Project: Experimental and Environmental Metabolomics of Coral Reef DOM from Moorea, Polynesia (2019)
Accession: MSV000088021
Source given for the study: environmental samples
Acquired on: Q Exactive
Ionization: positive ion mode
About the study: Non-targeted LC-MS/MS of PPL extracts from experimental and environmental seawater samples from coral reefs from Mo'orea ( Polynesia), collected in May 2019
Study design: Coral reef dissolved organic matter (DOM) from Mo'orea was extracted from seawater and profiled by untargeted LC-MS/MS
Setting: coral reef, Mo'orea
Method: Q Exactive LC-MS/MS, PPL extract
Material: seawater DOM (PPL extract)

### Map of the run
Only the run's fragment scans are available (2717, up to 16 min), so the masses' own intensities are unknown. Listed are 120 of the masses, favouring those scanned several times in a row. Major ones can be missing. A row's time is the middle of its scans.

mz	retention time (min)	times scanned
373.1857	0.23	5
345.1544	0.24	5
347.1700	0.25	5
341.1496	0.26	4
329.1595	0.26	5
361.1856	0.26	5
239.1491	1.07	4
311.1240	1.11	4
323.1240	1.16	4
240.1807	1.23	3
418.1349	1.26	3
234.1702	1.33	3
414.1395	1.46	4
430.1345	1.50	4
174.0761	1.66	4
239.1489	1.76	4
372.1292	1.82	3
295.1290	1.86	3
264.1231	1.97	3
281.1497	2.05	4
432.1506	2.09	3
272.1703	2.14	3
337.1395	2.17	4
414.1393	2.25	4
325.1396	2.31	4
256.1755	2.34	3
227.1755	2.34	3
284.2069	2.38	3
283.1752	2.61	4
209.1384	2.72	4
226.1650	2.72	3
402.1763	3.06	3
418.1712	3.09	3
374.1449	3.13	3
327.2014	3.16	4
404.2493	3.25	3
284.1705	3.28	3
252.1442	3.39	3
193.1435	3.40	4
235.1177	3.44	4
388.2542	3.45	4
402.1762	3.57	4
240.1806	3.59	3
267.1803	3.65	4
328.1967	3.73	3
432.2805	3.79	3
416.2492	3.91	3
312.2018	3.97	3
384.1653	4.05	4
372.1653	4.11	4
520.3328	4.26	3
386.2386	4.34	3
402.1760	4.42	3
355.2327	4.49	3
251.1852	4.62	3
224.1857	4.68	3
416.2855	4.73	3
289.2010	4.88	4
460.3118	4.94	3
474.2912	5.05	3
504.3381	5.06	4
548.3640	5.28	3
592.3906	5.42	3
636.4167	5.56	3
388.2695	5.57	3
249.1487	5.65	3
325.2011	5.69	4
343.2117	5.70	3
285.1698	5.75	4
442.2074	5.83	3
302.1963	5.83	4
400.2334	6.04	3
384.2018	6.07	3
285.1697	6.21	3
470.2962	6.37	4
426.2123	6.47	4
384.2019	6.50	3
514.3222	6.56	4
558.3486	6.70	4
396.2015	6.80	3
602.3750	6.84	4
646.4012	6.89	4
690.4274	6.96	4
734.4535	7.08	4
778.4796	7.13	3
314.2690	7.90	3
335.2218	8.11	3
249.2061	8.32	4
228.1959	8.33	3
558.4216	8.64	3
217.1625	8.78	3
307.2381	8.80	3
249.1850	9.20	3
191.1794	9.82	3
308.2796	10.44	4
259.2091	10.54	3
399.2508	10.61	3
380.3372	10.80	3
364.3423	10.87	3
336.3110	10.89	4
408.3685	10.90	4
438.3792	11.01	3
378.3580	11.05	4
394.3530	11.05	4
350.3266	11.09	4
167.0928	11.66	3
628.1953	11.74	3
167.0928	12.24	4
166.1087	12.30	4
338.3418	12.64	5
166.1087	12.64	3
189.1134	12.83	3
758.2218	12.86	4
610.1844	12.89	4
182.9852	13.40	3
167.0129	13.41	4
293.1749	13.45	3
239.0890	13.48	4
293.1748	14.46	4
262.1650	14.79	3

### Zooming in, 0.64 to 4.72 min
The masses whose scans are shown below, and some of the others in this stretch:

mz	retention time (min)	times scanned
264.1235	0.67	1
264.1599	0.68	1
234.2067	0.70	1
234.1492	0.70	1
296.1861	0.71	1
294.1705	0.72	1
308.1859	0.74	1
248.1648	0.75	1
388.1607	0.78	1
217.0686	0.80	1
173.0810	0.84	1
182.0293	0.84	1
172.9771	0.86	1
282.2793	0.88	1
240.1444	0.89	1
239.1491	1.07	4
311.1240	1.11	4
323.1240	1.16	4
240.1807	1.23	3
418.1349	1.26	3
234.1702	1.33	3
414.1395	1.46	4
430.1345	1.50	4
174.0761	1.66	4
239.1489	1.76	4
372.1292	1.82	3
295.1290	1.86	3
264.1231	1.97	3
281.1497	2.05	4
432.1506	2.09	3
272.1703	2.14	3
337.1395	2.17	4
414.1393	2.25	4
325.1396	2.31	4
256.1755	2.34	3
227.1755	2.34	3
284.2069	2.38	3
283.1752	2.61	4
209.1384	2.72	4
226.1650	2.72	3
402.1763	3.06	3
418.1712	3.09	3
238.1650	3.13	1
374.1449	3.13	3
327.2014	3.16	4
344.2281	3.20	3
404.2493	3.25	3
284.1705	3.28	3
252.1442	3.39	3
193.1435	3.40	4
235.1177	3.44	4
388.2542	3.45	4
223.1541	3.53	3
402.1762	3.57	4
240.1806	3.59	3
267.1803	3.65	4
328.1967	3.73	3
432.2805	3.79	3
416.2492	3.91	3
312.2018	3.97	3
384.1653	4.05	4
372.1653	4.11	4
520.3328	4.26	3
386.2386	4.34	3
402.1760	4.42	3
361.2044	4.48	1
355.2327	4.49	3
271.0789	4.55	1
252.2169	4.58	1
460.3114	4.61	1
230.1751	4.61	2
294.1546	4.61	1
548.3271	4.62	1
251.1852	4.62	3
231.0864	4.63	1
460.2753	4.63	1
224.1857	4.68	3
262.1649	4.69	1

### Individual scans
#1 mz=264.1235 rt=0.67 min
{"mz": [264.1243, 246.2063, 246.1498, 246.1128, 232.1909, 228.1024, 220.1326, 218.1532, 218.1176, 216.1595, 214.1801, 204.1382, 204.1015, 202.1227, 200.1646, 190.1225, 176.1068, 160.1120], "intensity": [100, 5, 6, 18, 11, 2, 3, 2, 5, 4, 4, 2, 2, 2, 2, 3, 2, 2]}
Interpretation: The ion is C14H18NO4+. A better scan would help confirm this. Confidence 0.92.
Peak formulas, by exact mass:
264.1243 precursor
246.1128 C14H16NO3+
228.1024 C14H14NO2+
220.1326 C13H18NO2+
218.1176 C13H16NO2+
204.1015 C12H14NO2+
202.1227 C13H16NO+
190.1225 C12H16NO+
176.1068 C11H14NO+
160.1120 C11H14N+

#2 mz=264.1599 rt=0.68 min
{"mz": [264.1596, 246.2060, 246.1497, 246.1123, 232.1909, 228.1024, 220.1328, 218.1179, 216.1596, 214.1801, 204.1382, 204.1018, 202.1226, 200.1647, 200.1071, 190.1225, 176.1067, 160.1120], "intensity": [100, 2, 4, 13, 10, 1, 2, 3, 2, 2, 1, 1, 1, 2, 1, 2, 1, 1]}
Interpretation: The ion is C15H22NO3+.

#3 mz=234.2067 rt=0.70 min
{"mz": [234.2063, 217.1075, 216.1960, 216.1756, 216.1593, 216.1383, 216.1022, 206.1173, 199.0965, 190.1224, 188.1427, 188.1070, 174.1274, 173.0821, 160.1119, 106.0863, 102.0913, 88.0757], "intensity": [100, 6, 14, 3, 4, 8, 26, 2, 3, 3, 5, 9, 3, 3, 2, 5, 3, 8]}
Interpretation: The ion is C12H28NO3+. A better scan would help confirm this.

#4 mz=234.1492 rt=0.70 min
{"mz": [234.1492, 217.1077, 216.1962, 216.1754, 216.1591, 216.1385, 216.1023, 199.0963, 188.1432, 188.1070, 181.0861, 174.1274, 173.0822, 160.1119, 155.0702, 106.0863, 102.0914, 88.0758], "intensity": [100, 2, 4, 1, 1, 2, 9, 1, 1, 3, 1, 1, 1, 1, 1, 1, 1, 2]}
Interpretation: The ion is C14H20NO2+.

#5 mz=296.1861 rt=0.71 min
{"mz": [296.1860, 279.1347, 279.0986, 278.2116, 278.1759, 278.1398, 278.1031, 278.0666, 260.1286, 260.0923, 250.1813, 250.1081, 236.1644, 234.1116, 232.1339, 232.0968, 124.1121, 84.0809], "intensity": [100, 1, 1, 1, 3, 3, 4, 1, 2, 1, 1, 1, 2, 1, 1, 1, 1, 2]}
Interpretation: Ion formula probably C16H26NO4+.

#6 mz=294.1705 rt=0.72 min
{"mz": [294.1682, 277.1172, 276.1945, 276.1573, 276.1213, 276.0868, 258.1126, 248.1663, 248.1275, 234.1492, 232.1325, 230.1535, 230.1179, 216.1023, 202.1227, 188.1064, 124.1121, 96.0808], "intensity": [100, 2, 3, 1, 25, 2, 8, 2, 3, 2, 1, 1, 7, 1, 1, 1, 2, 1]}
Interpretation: Small ions: 124.1121 C8H14N+, 96.0808 C6H10N+. No confident formula. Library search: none.

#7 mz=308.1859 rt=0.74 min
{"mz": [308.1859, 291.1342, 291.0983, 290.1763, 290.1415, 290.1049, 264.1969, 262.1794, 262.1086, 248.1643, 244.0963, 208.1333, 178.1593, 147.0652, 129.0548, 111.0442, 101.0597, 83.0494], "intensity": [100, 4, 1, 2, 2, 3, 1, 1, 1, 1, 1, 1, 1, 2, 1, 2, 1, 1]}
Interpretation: The ion is C17H26NO4+. A better scan would help confirm this.

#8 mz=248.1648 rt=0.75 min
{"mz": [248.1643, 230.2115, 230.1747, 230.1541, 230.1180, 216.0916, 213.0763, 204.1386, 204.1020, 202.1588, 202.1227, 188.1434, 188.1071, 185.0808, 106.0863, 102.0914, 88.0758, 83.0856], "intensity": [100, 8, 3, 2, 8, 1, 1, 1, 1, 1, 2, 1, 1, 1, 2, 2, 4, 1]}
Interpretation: Ion formula probably C15H22NO2+.

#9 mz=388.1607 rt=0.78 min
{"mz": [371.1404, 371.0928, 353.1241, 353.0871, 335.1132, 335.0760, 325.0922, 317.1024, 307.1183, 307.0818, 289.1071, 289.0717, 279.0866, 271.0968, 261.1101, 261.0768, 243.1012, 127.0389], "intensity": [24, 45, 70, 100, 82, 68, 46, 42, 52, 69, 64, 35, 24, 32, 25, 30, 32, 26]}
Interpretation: C17H26NO9+; most likely C17H22O9 as [M+NH4]+. No structure assigned. Confidence 0.97.
Peak formulas, by exact mass:
353.1241 C17H21O8+
335.1132 C17H19O7+
325.0922 C15H17O8+
317.1024 C17H17O6+
307.1183 C16H19O6+
307.0818 C15H15O7+
289.1071 C16H17O5+
289.0717 C15H13O6+
279.0866 C14H15O6+
271.0968 C16H15O4+
261.0768 C14H13O5+
243.1012 C15H15O3+
127.0389 C6H7O3+

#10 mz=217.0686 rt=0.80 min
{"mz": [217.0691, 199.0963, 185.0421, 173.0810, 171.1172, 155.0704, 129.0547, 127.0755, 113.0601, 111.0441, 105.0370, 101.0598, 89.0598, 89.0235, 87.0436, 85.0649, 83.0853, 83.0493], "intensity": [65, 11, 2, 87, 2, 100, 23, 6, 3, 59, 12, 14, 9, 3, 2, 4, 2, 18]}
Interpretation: The ion is C7H14NaO6+. A better scan would help confirm this.

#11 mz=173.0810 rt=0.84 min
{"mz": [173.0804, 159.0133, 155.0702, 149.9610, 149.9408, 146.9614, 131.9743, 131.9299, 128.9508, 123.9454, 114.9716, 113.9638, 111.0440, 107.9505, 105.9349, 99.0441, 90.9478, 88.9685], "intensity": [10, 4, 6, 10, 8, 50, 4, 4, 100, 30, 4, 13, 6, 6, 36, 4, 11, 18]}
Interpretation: Ion formula probably C8H13O4+. This spectrum alone may not be enough to confirm it. Some main peaks are unassigned, so the spectrum may be mixed.

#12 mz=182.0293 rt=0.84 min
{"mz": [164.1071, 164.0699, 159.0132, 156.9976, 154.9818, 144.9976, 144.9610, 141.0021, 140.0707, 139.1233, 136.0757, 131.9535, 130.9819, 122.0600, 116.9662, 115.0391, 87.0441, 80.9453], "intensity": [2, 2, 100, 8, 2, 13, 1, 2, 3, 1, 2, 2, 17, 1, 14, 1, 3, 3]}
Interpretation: Reads as inorganic or metal-containing ion. A better scan would help confirm this. Confidence 0.78.

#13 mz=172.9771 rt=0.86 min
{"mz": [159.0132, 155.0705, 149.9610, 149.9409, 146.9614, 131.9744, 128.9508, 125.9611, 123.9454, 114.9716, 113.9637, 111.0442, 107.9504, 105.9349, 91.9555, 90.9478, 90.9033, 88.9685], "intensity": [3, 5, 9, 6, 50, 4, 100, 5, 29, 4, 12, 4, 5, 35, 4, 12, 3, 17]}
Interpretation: Reads as inorganic or metal-containing ion. Confidence 0.80.

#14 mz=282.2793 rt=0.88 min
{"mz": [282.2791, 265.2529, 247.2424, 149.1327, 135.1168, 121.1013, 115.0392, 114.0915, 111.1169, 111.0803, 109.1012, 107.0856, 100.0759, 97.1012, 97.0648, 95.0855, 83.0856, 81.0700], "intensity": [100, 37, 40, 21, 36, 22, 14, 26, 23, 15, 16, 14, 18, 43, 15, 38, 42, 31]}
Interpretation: Tentatively the lipid FA 18:1 amide (C18H35NO, [M+H]+). Confidence 0.62.
Peak formulas, by exact mass:
282.2791 precursor
265.2529 C18H33O+
247.2424 C18H31+
149.1327 C11H17+
135.1168 C10H15+
121.1013 C9H13+
114.0915 C6H12NO+
111.1169 C8H15+
111.0803 C7H11O+
109.1012 C8H13+
107.0856 C8H11+
100.0759 C5H10NO+
97.1012 C7H13+
97.0648 C6H9O+
95.0855 C7H11+
83.0856 C6H11+
81.0700 C6H9+

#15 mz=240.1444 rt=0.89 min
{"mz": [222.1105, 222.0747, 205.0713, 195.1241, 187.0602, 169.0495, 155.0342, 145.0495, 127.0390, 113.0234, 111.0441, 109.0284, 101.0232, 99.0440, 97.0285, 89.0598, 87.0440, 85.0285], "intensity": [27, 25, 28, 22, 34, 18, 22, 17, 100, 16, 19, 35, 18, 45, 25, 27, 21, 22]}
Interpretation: Ion formula probably C9H22NO6+. This spectrum alone may not be enough to confirm it. Confidence 0.80.
Peak formulas, by exact mass:
145.0495 C6H9O4+
127.0390 C6H7O3+
113.0234 C5H5O3+
111.0441 C6H7O2+
109.0284 C6H5O2+
101.0232 C4H5O3+
99.0440 C5H7O2+
97.0285 C5H5O2+
89.0598 C4H9O2+
87.0440 C4H7O2+
85.0285 C4H5O2+

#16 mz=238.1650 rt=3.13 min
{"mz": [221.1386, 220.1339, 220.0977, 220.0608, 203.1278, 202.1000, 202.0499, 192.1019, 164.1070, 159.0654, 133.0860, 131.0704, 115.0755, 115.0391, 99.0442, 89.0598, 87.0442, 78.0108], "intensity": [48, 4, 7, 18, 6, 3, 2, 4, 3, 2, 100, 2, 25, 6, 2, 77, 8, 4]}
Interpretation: The ion is C10H24NO5+. Confidence 1.00.
Peak formulas, by exact mass:
221.1386 C10H21O5+
203.1278 C10H19O4+
133.0860 C6H13O3+
115.0755 C6H11O2+
115.0391 C5H7O3+
89.0598 C4H9O2+
87.0442 C4H7O2+

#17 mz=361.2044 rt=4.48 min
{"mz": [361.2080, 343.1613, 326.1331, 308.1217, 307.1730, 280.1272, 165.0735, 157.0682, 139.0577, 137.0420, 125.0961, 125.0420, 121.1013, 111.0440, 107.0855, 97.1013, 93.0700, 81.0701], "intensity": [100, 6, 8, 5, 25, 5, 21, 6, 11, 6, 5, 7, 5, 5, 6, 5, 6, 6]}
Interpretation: Mass differences fit 3 H2O to 307.1730. Small ions: 125.0961 C8H13O+, 121.1013 C9H13+, 111.0440 C6H7O2+, 107.0855 C8H11+, 97.1013 C7H13+, 93.0700 C7H9+, 81.0701 C6H9+. Ranked ion formulas (unconfirmed): C18H33O5S+ 0.19. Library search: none.

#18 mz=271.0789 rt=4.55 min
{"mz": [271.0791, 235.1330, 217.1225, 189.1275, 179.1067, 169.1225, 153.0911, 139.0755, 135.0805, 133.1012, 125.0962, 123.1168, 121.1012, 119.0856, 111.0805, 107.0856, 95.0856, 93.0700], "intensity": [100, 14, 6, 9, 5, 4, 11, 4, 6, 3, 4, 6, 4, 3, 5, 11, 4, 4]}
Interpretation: C10H16NaO7+; most likely C10H16O7 as [M+Na]+. No structure assigned. Another ion of the same compound would help confirm this. Confidence 0.93.
Peak formulas, by exact mass:
271.0791 precursor
153.0911 C9H13O2+
139.0755 C8H11O2+
135.0805 C9H11O+
125.0962 C8H13O+
119.0856 C9H11+
111.0805 C7H11O+
107.0856 C8H11+
95.0856 C7H11+
93.0700 C7H9+

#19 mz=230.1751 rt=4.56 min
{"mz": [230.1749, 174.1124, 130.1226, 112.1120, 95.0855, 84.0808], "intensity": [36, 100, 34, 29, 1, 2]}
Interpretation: [M+H]+ of C12H23NO3, probably Icaridin, CCC(C)OC(=O)N1CCCCC1CCO. Confidence 0.81.
Chance of each structure for C12H23NO3 [M+H]+:
0.81 Icaridin, CCC(C)OC(=O)N1CCCCC1CCO
0.19 none of these
Peak formulas, by exact mass:
230.1749 precursor
174.1124 C8H16NO3+ from *OC(=O)N1CCCCC1CCO
130.1226 C7H16NO+ from *N1CCCCC1CCO
112.1120 C7H14N+

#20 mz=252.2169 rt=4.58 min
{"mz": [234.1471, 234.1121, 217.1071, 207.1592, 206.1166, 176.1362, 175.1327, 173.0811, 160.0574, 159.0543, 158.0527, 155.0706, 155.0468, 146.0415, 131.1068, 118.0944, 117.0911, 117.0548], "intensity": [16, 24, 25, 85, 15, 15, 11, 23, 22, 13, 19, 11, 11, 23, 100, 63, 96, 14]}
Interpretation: Ion formula probably C12H30NO4+. Confidence 0.52.
Peak formulas, by exact mass:
207.1592 C10H23O4+
175.1327 C9H19O3+
131.1068 C7H15O2+
117.0911 C6H13O2+
117.0548 C5H9O3+

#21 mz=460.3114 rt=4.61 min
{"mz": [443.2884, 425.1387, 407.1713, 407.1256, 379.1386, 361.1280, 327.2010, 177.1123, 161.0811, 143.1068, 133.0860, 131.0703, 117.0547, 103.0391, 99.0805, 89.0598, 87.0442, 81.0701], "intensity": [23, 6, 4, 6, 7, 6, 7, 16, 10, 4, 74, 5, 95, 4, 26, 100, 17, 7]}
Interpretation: C20H46NO10+; most likely C20H42O10 as [M+NH4]+. No structure assigned. Confidence 0.81. Likely class: Organooxygen compounds.
Peak formulas, by exact mass:
327.2010 C14H31O8+
177.1123 C8H17O4+
161.0811 C7H13O4+
133.0860 C6H13O3+
131.0703 C6H11O3+
117.0547 C5H9O3+
103.0391 C4H7O3+
99.0805 C6H11O+
89.0598 C4H9O2+
87.0442 C4H7O2+
81.0701 C6H9+

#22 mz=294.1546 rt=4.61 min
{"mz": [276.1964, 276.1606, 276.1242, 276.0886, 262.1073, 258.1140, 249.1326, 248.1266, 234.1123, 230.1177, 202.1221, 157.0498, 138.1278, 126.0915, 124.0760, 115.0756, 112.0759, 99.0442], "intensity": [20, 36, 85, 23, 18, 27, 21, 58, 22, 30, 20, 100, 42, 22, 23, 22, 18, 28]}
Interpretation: Ion formula probably C12H24NO7+. A better scan would help confirm this. Confidence 0.80.
Peak formulas, by exact mass:
157.0498 C7H9O4+
138.1278 C9H16N+
126.0915 C7H12NO+
124.0760 C7H10NO+
115.0756 C6H11O2+
112.0759 C6H10NO+
99.0442 C5H7O2+

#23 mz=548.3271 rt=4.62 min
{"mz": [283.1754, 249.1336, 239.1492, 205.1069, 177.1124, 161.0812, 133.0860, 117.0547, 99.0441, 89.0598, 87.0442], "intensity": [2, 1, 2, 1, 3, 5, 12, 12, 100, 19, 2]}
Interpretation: C23H50NO13+; most likely C23H46O13 as [M+NH4]+. No structure assigned. Confidence 0.96.
Chance of each structure for C23H46O13 [M+NH4]+:
0.13 O=C(O)CCOCCOCCOCCOCCOCCOCCOCCOCCOCCOCCO
0.08 O=C(CCOCCOCCOCCOCCOCCOCCOCCOCCOCCO)OCCO (in silico)
0.79 none of these
Peak formulas, by exact mass:
161.0812 C7H13O4+
133.0860 C6H13O3+
117.0547 C5H9O3+
99.0441 C5H7O2+
89.0598 C4H9O2+

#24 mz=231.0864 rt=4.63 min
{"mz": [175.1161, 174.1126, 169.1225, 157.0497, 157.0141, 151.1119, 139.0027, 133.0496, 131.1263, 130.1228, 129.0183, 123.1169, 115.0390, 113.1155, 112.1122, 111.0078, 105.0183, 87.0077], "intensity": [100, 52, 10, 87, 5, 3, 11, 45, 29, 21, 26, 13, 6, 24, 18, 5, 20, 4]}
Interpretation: The ion is C10H15O6+. Another ion of the same compound would help confirm this. Some main peaks are unassigned, so the spectrum may be mixed.

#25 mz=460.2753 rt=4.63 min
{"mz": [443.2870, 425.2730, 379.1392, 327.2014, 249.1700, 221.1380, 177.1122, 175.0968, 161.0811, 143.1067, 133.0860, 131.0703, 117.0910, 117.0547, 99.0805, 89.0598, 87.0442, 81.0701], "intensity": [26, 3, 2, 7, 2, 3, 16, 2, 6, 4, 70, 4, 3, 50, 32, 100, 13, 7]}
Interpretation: Tentatively COC(=O)COCCOCCOCCOCCOCCOCCOCCOCCO (C19H38O11, [M+NH4]+). Confidence 0.69. Likely class: Carboxylic acids and derivatives.
Chance of each structure for C19H38O11 [M+NH4]+:
0.69 COC(=O)COCCOCCOCCOCCOCCOCCOCCOCCO
0.05 O=C(O)CCOCCOCCOCCOCCOCCOCCOCCOCCO
0.26 none of these
Peak formulas, by exact mass:
327.2014 C14H31O8+
177.1122 C8H17O4+
161.0811 C7H13O4+
133.0860 C6H13O3+
131.0703 C6H11O3+
117.0547 C5H9O3+
99.0805 C6H11O+
89.0598 C4H9O2+
87.0442 C4H7O2+
81.0701 C6H9+

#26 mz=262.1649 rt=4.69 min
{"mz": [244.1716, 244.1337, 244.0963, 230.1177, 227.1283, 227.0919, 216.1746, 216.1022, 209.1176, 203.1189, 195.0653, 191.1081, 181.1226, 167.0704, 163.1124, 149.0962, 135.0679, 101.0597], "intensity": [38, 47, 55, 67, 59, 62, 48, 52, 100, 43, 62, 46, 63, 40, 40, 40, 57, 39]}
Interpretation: The ion is C12H24NO5+. A better scan would help confirm this. Confidence 0.94.
Peak formulas, by exact mass:
227.1283 C12H19O4+
209.1176 C12H17O3+
181.1226 C11H17O2+
167.0704 C9H11O3+
163.1124 C11H15O+
149.0962 C10H13O+
101.0597 C5H9O2+

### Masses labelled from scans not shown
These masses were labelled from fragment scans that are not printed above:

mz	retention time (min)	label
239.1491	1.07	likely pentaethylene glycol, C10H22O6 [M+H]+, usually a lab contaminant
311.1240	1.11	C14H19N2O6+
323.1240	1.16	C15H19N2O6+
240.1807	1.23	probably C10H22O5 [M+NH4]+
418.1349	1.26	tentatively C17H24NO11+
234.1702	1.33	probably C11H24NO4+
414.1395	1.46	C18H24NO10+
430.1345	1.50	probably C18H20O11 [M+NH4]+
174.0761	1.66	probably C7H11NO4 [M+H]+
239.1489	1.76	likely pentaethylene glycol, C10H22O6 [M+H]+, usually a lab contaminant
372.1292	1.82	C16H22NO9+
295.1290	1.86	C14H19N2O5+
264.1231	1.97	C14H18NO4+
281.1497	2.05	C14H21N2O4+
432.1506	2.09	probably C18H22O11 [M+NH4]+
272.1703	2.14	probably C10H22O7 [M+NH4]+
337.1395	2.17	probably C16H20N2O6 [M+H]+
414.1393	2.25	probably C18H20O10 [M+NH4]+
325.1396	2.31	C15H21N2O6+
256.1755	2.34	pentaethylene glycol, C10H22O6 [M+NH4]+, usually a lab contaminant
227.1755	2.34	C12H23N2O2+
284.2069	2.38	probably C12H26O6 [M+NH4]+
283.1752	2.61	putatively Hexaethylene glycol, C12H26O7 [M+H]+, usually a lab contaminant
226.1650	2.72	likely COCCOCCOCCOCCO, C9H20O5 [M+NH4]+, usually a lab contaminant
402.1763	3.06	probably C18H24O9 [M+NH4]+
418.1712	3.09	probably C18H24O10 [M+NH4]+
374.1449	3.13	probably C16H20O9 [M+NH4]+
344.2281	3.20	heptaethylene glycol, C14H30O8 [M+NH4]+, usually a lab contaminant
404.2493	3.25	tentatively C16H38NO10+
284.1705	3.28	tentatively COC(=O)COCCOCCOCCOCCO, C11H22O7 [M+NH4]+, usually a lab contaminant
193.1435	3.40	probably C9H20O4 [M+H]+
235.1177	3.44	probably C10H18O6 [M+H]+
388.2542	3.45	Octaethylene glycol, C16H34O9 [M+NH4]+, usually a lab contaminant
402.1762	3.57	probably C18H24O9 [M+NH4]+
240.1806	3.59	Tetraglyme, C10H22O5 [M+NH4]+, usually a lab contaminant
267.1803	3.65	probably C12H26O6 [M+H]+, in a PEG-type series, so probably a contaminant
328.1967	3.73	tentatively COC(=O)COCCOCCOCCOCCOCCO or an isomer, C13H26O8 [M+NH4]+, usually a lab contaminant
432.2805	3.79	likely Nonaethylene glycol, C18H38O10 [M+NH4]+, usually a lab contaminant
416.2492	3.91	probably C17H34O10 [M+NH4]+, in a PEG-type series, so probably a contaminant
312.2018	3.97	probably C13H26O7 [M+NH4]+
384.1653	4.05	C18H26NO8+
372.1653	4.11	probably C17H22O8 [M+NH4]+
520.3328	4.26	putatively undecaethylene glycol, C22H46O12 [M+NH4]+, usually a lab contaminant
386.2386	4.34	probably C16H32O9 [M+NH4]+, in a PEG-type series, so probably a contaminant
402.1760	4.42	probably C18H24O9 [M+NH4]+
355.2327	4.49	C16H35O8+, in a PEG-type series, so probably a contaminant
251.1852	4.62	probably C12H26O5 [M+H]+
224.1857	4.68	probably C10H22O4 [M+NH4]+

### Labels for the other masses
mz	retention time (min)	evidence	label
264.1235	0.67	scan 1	probably C14H18NO4+
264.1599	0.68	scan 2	probably C15H22NO3+
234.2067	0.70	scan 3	probably C12H28NO3+
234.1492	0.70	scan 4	probably C14H20NO2+
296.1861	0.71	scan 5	tentatively C16H26NO4+
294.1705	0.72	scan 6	no label
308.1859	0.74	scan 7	probably C17H26NO4+
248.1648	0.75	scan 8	tentatively C15H22NO2+
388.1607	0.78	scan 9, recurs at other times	probably C17H22O9 [M+NH4]+ (perhaps background, or a peak's tail)
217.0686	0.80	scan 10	probably C7H14NaO6+
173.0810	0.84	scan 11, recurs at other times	tentatively C8H13O4+ (the spectrum may be mixed) (perhaps background, or a peak's tail)
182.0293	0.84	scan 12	probably an inorganic or metal-containing ion
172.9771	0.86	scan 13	probably an inorganic or metal-containing ion
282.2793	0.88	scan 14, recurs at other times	tentatively FA 18:1 amide, C18H35NO [M+H]+, usually a lab contaminant (perhaps background, or a peak's tail)
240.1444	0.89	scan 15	tentatively C9H22NO6+
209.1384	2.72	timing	probably [M+H]+ of the molecule that gives 226.1650 (likely COCCOCCOCCOCCO), usually a lab contaminant
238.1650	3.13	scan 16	C10H24NO5+
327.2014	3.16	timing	probably [M+H]+ of the molecule that gives 344.2281 (heptaethylene glycol), usually a lab contaminant
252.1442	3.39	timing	probably [M+NH4]+ of the molecule that gives 235.1177 (C10H18O6)
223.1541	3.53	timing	probably [M+H]+ of the molecule that gives 240.1806 (Tetraglyme), usually a lab contaminant
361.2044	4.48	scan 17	no label
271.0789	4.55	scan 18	probably C10H16O7 [M+Na]+
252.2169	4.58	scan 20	tentatively C12H30NO4+
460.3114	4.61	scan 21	probably C20H42O10 [M+NH4]+, in a PEG-type series, so probably a contaminant
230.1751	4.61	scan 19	likely Icaridin, C12H23NO3 [M+H]+
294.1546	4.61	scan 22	tentatively C12H24NO7+
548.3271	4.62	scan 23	probably C23H46O13 [M+NH4]+, in a PEG-type series, so probably a contaminant
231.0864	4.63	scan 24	probably C10H15O6+ (the spectrum may be mixed)
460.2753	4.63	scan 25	tentatively COC(=O)COCCOCCOCCOCCOCCOCCOCCOCCO, C19H38O11 [M+NH4]+, usually a lab contaminant
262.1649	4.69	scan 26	probably C12H24NO5+

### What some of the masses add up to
- At 2.72 min, 2 masses probably come from one molecule, likely COCCOCCOCCOCCO (C9H20O5), usually a lab contaminant: 226.1650 [M+NH4]+ and 209.1384 [M+H]+.
- At 3.20 min, 2 masses probably come from one molecule, heptaethylene glycol (C14H30O8), usually a lab contaminant: 344.2281 [M+NH4]+ and 327.2014 [M+H]+.
- At 3.44 min, 2 masses probably come from one molecule, C10H18O6: 235.1177 [M+H]+ and 252.1442 [M+NH4]+.
- At 3.59 min, 2 masses probably come from one molecule, Tetraglyme (C10H22O5), usually a lab contaminant: 240.1806 [M+NH4]+ and 223.1541 [M+H]+.